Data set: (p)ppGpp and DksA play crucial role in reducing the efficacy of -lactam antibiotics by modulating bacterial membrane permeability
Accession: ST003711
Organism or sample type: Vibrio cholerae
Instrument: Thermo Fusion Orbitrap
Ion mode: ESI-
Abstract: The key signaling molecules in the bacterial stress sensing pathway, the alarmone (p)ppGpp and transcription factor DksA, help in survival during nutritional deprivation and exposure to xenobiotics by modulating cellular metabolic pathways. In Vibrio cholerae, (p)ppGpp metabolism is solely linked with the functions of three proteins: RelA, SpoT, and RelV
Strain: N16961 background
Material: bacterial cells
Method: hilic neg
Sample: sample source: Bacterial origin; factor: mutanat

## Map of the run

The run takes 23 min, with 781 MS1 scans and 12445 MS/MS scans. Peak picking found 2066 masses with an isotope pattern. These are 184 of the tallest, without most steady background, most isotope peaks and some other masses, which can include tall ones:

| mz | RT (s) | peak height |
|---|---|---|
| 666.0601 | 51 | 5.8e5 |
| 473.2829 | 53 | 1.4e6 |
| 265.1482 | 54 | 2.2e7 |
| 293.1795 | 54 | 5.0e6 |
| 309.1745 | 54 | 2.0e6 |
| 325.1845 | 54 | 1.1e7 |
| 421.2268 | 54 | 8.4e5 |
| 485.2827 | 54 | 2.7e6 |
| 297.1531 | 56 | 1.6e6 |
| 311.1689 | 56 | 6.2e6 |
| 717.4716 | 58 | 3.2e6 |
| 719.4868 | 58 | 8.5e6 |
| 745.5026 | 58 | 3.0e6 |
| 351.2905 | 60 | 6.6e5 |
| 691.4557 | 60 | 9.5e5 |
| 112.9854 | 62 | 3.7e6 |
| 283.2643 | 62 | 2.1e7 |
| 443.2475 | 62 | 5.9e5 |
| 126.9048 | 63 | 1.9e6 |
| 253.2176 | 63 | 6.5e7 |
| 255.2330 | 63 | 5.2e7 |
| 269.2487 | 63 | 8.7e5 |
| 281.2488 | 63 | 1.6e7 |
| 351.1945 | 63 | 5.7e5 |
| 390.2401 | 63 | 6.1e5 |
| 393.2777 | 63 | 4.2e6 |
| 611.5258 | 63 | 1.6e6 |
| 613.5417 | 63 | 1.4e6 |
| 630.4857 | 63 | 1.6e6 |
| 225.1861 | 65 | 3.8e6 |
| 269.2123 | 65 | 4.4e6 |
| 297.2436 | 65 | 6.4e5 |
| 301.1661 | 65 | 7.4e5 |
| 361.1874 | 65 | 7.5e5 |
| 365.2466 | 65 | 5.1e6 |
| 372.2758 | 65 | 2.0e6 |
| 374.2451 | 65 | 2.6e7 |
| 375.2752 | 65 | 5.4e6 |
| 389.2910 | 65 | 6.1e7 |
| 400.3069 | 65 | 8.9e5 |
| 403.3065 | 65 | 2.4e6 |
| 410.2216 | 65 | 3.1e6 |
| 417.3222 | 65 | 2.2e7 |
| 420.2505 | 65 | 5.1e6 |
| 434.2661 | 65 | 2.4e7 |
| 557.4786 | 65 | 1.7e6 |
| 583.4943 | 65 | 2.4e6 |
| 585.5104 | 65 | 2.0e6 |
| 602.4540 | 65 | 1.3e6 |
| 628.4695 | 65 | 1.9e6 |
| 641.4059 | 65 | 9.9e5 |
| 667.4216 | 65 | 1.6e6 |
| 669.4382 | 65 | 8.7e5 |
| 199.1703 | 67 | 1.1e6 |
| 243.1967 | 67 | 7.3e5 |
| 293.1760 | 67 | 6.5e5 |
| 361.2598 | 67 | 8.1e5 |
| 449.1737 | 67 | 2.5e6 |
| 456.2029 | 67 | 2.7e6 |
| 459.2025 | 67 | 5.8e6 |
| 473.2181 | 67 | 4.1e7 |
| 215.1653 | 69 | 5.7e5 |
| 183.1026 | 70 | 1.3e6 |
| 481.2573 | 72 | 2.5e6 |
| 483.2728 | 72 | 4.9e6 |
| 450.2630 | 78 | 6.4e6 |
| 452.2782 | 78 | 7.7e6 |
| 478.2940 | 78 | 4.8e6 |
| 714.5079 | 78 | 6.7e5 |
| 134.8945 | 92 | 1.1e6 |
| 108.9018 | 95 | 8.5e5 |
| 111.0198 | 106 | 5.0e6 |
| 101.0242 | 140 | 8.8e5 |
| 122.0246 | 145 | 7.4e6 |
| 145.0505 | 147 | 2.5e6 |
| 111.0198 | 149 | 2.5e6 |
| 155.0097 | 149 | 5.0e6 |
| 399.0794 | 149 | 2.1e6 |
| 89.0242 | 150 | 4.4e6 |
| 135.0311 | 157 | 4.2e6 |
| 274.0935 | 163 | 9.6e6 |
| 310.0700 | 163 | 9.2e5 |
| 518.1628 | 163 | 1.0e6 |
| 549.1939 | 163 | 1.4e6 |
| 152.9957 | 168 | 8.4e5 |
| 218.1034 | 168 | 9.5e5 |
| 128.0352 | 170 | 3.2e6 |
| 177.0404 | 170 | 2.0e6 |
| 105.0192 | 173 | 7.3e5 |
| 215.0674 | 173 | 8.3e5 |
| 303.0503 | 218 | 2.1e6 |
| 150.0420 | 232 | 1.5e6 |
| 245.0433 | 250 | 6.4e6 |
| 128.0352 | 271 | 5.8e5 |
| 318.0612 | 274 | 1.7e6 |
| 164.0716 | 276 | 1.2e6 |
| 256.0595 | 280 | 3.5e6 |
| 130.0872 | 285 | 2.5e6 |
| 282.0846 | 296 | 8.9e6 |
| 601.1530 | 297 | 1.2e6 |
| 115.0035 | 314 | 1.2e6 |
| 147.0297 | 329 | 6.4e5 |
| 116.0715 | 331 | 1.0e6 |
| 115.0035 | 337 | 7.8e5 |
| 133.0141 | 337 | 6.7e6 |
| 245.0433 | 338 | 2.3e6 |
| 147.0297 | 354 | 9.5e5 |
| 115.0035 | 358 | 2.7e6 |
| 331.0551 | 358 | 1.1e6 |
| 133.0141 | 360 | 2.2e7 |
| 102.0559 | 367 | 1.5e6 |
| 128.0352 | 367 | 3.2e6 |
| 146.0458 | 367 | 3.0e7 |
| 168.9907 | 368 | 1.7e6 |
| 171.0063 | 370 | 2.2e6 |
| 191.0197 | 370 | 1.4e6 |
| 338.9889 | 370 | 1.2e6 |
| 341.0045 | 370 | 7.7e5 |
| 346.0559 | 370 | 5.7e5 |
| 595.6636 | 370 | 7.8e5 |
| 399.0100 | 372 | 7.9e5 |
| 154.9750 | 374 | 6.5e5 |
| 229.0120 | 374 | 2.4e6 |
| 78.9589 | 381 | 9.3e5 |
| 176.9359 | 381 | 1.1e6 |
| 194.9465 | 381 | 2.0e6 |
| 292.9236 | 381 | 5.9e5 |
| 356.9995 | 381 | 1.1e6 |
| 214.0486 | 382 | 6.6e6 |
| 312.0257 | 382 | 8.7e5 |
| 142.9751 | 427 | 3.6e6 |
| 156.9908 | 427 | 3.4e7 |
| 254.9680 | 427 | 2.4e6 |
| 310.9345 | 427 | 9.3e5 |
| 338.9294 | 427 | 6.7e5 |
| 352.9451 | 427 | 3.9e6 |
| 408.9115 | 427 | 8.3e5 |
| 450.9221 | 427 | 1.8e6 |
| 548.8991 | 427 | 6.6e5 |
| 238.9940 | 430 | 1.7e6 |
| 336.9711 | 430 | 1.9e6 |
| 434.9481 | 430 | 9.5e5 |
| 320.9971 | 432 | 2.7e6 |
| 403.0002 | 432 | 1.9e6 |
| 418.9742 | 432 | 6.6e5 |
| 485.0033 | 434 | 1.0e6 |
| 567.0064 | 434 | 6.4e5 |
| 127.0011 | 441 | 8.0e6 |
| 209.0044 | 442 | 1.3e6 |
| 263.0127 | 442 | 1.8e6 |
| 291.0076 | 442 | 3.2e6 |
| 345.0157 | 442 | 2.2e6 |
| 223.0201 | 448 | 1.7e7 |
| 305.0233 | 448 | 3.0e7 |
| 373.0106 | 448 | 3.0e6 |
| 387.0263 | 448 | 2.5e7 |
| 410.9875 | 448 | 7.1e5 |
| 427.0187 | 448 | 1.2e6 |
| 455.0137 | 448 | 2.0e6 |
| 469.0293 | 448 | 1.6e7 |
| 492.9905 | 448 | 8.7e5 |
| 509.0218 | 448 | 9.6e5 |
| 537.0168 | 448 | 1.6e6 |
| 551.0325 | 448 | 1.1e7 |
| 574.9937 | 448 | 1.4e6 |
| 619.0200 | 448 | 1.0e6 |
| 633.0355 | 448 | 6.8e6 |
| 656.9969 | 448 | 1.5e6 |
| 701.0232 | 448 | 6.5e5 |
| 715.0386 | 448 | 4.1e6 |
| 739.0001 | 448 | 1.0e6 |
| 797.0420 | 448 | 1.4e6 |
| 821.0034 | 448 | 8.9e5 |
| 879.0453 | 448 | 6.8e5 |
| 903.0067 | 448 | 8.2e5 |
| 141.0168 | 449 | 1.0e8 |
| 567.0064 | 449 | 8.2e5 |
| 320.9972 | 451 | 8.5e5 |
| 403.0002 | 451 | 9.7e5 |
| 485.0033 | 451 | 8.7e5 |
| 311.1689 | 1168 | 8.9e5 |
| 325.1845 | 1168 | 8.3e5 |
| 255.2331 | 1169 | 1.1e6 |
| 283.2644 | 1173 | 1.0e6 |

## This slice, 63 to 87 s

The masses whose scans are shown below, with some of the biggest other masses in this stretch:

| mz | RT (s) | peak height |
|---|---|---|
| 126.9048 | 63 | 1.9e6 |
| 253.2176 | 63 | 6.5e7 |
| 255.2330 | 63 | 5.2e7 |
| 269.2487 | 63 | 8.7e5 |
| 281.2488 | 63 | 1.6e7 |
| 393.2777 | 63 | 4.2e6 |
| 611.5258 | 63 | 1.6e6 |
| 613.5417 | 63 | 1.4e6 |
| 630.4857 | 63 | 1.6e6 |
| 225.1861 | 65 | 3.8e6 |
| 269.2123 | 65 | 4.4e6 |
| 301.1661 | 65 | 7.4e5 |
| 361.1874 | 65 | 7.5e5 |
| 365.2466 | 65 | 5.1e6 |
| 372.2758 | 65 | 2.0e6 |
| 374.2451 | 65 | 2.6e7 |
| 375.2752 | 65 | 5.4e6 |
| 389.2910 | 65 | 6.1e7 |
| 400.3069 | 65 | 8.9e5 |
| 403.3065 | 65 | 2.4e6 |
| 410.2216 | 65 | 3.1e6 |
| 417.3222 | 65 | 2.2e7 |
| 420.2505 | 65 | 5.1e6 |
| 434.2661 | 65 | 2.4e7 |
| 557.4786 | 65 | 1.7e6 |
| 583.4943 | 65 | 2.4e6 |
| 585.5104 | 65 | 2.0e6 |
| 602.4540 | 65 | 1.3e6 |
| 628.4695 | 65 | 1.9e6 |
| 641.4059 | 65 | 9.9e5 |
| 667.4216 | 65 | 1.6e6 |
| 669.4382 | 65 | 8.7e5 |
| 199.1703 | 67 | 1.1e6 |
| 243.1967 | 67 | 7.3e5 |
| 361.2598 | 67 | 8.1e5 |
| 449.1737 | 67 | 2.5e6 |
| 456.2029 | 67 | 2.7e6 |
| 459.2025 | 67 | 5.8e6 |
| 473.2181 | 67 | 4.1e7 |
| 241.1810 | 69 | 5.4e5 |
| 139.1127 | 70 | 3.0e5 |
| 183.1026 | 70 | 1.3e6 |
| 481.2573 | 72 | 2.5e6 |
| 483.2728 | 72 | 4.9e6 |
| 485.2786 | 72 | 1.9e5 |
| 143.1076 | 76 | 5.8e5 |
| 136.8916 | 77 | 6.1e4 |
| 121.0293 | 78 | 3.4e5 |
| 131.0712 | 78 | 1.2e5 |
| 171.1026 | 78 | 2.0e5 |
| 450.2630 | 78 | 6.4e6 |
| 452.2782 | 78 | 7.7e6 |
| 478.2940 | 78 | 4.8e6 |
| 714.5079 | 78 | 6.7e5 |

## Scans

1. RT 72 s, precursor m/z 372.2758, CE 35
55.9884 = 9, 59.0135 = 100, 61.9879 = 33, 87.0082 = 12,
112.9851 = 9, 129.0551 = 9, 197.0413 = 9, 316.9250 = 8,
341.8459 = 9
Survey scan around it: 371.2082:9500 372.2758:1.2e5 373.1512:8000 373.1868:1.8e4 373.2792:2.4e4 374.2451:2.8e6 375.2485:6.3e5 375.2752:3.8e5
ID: The ion is C20H38NO5-.
Assigned peaks: m/z 59.0135 C2H3O2-; m/z 87.0082 C3H3O3-; m/z 129.0551 C6H9O3-

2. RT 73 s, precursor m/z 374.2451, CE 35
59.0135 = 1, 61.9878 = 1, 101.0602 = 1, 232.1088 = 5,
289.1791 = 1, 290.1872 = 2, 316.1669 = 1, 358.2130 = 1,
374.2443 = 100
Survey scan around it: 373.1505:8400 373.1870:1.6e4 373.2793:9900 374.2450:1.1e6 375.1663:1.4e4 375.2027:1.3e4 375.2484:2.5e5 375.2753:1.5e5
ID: The ion is C21H32N3O3-. Class: Benzene and substituted derivatives.
Assigned peaks: m/z 59.0135 C2H3O2-; m/z 101.0602 C5H9O2-; m/z 232.1088 C12H14N3O2-; m/z 289.1791 C18H25O3-; m/z 290.1872 C16H24N3O2-; m/z 358.2130 C20H28N3O3-; m/z 374.2443 C21H32N3O3- precursor

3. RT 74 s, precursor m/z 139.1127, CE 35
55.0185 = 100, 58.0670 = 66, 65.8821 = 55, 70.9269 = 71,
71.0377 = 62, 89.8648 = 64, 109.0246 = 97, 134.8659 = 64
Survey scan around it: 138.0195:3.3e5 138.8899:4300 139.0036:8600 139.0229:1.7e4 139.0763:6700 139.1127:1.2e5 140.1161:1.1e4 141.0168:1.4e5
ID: Best ion formula, uncertain: C9H15O-. Some main peaks are unassigned, so the spectrum may be mixed.

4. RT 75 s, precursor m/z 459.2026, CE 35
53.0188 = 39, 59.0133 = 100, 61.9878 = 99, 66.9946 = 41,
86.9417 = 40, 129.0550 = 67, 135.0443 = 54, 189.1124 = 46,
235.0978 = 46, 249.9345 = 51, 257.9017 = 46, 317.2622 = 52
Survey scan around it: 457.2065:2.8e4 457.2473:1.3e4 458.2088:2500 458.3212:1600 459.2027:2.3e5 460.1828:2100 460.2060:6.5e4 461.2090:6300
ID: Best ion formula, uncertain: C25H31O8-. Some main peaks are unassigned, so the spectrum may be mixed.

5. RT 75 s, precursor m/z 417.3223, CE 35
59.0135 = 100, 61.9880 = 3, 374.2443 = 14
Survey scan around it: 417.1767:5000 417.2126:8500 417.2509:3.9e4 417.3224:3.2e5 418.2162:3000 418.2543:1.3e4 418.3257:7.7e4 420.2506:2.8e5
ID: The ion is C23H45O6-.
Assigned peaks: m/z 59.0135 C2H3O2-

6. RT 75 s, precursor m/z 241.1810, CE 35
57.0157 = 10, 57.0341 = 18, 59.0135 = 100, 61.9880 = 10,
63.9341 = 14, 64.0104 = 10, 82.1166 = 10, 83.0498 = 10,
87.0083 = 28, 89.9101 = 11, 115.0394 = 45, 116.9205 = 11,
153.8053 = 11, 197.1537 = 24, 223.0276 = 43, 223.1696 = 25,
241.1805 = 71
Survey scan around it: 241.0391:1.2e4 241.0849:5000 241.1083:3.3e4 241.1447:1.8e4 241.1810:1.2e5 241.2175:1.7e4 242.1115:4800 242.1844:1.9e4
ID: The ion is C14H25O3-.
Assigned peaks: m/z 57.0341 C3H5O-; m/z 59.0135 C2H3O2-; m/z 83.0498 C5H7O-; m/z 87.0083 C3H3O3-; m/z 115.0394 C5H7O3-; m/z 197.1537 C12H21O2-; m/z 223.1696 C14H23O2-; m/z 241.1805 C14H25O3- precursor

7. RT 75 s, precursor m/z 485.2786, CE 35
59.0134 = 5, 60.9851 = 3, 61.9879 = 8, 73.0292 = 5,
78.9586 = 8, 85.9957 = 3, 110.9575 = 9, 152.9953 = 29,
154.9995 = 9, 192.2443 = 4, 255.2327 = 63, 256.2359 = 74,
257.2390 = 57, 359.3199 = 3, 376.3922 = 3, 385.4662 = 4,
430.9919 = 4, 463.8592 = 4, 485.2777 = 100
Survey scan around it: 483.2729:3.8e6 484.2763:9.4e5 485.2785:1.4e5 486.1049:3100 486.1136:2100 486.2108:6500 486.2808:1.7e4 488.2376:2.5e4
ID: Unknown.

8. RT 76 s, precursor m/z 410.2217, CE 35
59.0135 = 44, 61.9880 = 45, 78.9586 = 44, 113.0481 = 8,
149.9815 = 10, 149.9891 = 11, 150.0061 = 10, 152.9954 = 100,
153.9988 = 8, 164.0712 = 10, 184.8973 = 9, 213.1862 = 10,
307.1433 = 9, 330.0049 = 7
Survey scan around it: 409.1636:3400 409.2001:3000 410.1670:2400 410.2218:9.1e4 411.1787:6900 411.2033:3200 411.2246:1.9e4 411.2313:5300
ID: Elutes with scan 2, and the two masses fit one molecule, C21H33N3O3, as [M-H]- there and [M+Cl]- here. That would make the ion C21H33ClN3O3-.
Assigned peaks: m/z 59.0135 C2H3O2-; m/z 78.9586 CClO2-; m/z 150.0061 C3H5ClN3O2-; m/z 164.0712 C9H10NO2-; m/z 213.1862 C13H25O2-

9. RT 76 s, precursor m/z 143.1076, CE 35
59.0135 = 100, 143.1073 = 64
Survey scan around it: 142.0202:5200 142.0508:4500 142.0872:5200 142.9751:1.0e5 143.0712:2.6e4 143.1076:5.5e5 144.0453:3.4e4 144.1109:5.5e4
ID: C8H15O2-; most likely C8H16O2 as [M-H]-. No structure assigned.
Structure candidates for C8H16O2 [M-H]-, most likely first: 25% Hexyl acetate, CCCCCCOC(C)=O; 75% something else
Assigned peaks: m/z 59.0135 C2H3O2-; m/z 143.1073 C8H15O2- precursor

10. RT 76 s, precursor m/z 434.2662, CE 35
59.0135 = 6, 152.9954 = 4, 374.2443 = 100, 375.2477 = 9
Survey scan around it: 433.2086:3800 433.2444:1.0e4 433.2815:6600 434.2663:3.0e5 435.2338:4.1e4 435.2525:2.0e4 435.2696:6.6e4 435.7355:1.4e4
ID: C23H36N3O5-; most likely C21H33N3O3 as [M+CH3COO]-. No structure assigned. Class: Benzene and substituted derivatives.
Structure candidates for C21H33N3O3 [M+CH3COO]-, most likely first: 31% CC(C)(C)C(=O)Nc1cc(NC(=O)C(C)(C)C)cc(NC(=O)C(C)(C)C)c1; 4% N-[3,5-bis(3-methylbutanoylamino)phenyl]-3-methylbutanamide, CC(C)CC(=O)Nc1cc(NC(=O)CC(C)C)cc(NC(=O)CC(C)C)c1; 65% something else
Assigned peaks: m/z 59.0135 C2H3O2-; m/z 374.2443 C21H32N3O3-

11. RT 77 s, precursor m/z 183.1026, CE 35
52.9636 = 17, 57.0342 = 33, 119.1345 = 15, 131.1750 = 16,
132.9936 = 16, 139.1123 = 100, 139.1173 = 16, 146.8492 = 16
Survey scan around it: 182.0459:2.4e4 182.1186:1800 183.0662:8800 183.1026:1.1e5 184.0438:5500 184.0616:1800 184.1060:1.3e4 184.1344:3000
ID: C10H15O3-; most likely C10H16O3 as [M-H]-. No structure assigned.
Assigned peaks: m/z 57.0342 C3H5O-; m/z 139.1123 C9H15O-

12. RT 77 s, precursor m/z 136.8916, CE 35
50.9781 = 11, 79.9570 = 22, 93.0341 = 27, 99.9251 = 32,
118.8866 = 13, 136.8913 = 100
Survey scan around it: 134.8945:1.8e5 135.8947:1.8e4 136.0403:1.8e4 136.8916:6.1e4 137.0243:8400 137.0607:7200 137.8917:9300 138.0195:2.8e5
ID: Likely inorganic or metal-containing ion.

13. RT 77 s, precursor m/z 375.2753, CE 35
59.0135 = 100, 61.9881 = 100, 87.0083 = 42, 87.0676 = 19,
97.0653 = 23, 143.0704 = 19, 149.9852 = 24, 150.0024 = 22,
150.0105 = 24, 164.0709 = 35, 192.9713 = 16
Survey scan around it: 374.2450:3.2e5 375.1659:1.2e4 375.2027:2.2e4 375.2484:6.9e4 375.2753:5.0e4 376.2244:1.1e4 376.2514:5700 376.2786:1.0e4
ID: The ion is C20H39O6-. The spectrum may be mixed.

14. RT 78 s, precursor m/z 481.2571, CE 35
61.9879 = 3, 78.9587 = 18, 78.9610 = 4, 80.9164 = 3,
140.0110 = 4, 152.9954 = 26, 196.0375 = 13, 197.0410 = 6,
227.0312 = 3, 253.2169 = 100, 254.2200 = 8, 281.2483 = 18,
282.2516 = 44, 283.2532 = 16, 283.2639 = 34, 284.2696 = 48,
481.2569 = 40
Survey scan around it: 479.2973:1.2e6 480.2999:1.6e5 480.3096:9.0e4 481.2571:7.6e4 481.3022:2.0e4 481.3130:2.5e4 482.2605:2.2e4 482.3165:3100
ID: [M-H]- of LPG 16:1, C22H43O9P (rule-based lipid annotation).
Assigned peaks: m/z 78.9587 O3P-; m/z 152.9954 C3H6O5P-; m/z 196.0375 C9H8O5-•; m/z 253.2169 C16H29O2-; m/z 481.2569 C22H42O9P- precursor

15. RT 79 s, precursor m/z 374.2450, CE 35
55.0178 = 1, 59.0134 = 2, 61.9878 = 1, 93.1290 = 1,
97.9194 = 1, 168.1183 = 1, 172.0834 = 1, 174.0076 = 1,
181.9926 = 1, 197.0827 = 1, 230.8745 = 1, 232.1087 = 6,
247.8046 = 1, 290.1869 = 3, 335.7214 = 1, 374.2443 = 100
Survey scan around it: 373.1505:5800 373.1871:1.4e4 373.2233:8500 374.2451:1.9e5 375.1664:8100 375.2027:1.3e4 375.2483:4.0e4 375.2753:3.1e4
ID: Appears at about the same time as scan 10, and together they fit one molecule, C21H33N3O3, as [M+CH3COO]- there and [M-H]- here. The ion is then C21H32N3O3-.
Assigned peaks: m/z 59.0134 C2H3O2-; m/z 232.1087 C12H14N3O2-; m/z 290.1869 C16H24N3O2-; m/z 374.2443 C21H32N3O3- precursor

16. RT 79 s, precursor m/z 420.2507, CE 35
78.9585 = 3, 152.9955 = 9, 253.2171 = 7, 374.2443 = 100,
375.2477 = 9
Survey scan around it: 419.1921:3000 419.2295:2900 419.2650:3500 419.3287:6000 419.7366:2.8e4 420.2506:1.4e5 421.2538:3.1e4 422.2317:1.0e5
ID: Comes out with scan 10, and together they fit one molecule, C21H33N3O3, as [M+CH3COO]- there and [M+HCOO]- here. So this ion is probably C22H34N3O5-.
Assigned peaks: m/z 253.2171 C16H29O2-; m/z 374.2443 C21H32N3O3-

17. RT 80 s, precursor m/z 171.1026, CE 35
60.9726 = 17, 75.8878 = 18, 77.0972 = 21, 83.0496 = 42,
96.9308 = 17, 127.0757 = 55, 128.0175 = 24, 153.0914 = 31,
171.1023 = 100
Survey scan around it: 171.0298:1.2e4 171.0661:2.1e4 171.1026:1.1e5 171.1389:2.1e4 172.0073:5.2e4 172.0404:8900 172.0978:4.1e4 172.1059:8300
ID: The ion is C9H15O3-.
Assigned peaks: m/z 83.0496 C5H7O-; m/z 127.0757 C7H11O2-; m/z 153.0914 C9H13O2-; m/z 171.1023 C9H15O3- precursor

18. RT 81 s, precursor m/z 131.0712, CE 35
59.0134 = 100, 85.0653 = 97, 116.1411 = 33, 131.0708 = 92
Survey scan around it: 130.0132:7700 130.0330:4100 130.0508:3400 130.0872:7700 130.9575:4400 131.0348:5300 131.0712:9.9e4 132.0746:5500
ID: The ion is C6H11O3-.
Assigned peaks: m/z 59.0134 C2H3O2-; m/z 85.0653 C5H9O-; m/z 131.0708 C6H11O3- precursor

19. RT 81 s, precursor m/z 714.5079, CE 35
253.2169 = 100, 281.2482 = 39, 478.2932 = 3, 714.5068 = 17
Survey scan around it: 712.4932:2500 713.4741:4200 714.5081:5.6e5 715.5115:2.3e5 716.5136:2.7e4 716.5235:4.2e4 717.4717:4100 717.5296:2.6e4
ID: Lipid: PE 16:1_18:1 (C39H74NO8P, [M-H]-). Double-bond positions are not determined.
Assigned peaks: m/z 253.2169 C16H29O2-; m/z 281.2482 C18H33O2-; m/z 714.5068 C39H73NO8P- precursor

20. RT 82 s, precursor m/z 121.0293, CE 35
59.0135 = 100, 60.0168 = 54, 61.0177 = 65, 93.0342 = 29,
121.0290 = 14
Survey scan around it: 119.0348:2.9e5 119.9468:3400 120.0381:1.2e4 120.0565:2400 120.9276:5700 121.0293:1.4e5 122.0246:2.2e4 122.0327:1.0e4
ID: C7H5O2-; most likely C7H6O2 as [M-H]-. No structure assigned.

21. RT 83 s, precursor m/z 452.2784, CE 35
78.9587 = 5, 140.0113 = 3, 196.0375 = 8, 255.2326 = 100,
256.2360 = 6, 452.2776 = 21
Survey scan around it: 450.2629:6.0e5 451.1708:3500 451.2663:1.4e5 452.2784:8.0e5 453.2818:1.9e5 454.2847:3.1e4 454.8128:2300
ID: Fragments are those of a lysophosphatidylethanolamine. Mass fits LPE 16:0, C21H44NO7P, as [M-H]-.
Assigned peaks: m/z 78.9587 O3P-; m/z 196.0375 C5H11NO5P-; m/z 255.2326 C16H31O2-; m/z 452.2776 C21H43NO7P- precursor

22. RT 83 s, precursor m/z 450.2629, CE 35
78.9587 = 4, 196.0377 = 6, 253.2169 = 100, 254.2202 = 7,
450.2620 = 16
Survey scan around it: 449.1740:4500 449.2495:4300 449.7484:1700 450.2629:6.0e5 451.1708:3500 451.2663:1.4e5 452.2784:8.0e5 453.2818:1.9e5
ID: Lipid: LPE 16:1 (C21H42NO7P, [M-H]-).
Assigned peaks: m/z 78.9587 O3P-; m/z 196.0377 C5H11NO5P-; m/z 253.2169 C16H29O2-; m/z 450.2620 C21H41NO7P- precursor

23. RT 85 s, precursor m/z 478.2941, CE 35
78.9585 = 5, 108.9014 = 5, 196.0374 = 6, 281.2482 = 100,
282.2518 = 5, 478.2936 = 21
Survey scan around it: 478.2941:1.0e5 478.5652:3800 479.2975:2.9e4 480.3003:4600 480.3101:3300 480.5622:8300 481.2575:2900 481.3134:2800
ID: LPE 18:1, C23H46NO7P, [M-H]-; lysophosphatidylethanolamine by its class-specific fragments.
Assigned peaks: m/z 78.9585 O3P-; m/z 196.0374 C5H11NO5P-; m/z 281.2482 C18H33O2-; m/z 478.2936 C23H45NO7P- precursor

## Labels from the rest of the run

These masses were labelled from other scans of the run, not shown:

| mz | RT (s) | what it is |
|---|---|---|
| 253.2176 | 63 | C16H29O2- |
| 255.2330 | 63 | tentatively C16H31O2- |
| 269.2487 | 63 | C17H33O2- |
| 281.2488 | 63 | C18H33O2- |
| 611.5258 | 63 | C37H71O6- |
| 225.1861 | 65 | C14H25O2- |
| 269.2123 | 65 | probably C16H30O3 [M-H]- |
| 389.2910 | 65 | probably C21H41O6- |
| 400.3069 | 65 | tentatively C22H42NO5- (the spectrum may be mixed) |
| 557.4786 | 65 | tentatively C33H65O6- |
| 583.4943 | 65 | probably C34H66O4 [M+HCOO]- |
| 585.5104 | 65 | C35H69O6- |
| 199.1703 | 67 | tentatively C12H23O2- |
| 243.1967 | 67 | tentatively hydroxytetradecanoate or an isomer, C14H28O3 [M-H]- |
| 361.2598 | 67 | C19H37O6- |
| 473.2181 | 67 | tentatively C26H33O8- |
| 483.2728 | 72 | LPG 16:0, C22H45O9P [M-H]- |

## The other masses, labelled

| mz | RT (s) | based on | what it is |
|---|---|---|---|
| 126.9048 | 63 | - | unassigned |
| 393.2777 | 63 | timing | probably [M+Cl]- of the molecule that gives 417.3222 (C21H42O4) |
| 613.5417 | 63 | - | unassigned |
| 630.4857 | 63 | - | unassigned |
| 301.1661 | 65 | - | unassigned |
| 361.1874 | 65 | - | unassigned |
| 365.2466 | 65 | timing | probably [M+Cl]- of the molecule that gives 389.2910 (C19H38O4) |
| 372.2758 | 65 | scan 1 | C20H38NO5- |
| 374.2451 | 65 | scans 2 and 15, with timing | probably [M-H]- of the molecule that gives 434.2661 (C21H33N3O3) |
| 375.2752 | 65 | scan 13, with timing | probably [M+HCOO]- of the molecule that gives 389.2910 (C19H38O4) |
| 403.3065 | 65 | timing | probably [M+HCOO]- of the molecule that gives 417.3222 (C21H42O4) |
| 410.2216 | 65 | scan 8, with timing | probably [M+Cl]- of the molecule that gives 434.2661 (C21H33N3O3) |
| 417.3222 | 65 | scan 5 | C23H45O6-, which with 403.3065 and 393.2777 fits [M+CH3COO]- of C21H42O4 |
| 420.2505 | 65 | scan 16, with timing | probably [M+HCOO]- of the molecule that gives 434.2661 (C21H33N3O3) |
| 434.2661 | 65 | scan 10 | probably C21H33N3O3 [M+CH3COO]- |
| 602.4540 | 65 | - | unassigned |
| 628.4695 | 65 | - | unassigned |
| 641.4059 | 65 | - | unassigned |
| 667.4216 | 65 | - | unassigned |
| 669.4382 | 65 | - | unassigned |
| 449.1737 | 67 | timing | probably [M+Cl]- of the molecule that gives 473.2181 (tentatively C24H30O6) |
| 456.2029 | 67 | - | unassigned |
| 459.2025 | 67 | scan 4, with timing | probably [M+HCOO]- of the molecule that gives 473.2181 (tentatively C24H30O6) |
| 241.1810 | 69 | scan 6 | C14H25O3- |
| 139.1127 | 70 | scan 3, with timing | C9H15O-, probably an in-source fragment of the molecule that gives 183.1026 (C10H16O3) |
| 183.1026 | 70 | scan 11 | probably C10H16O3 [M-H]- |
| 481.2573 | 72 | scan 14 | LPG 16:1, C22H43O9P [M-H]- |
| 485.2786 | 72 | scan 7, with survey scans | probably an isotope peak of 483.2728 |
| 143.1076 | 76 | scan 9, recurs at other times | probably C8H16O2 [M-H]- (perhaps background, or a peak's tail) |
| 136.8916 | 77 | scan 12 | probably an inorganic or metal-containing ion |
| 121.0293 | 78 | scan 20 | probably C7H6O2 [M-H]- |
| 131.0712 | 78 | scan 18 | C6H11O3- |
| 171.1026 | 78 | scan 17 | C9H15O3- |
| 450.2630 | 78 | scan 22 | LPE 16:1, C21H42NO7P [M-H]- |
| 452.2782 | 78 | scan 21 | LPE 16:0, C21H44NO7P [M-H]- |
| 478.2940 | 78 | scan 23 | LPE 18:1, C23H46NO7P [M-H]- |
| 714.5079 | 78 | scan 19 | PE 16:1_18:1, C39H74NO8P [M-H]- |

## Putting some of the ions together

- At 65 s, 4 masses probably come from one molecule, C21H33N3O3: 434.2661 [M+CH3COO]-, 374.2451 [M-H]-, 420.2505 [M+HCOO]- and 410.2216 [M+Cl]-.
- At 65 s, 3 masses probably come from one molecule, C21H42O4: 417.3222 [M+CH3COO]-, 403.3065 [M+HCOO]- and 393.2777 [M+Cl]-.
- At 65 s, 3 masses probably come from one molecule, C19H38O4: 389.2910 [M+CH3COO]-, 375.2752 [M+HCOO]- and 365.2466 [M+Cl]-.
- At 67 s, 3 masses probably come from one molecule, C24H30O6: 473.2181 [M+CH3COO]-, 459.2025 [M+HCOO]- and 449.1737 [M+Cl]-.
- At 70 s, 2 masses probably come from one molecule, C10H16O3: 183.1026 [M-H]- and 139.1127 fragment.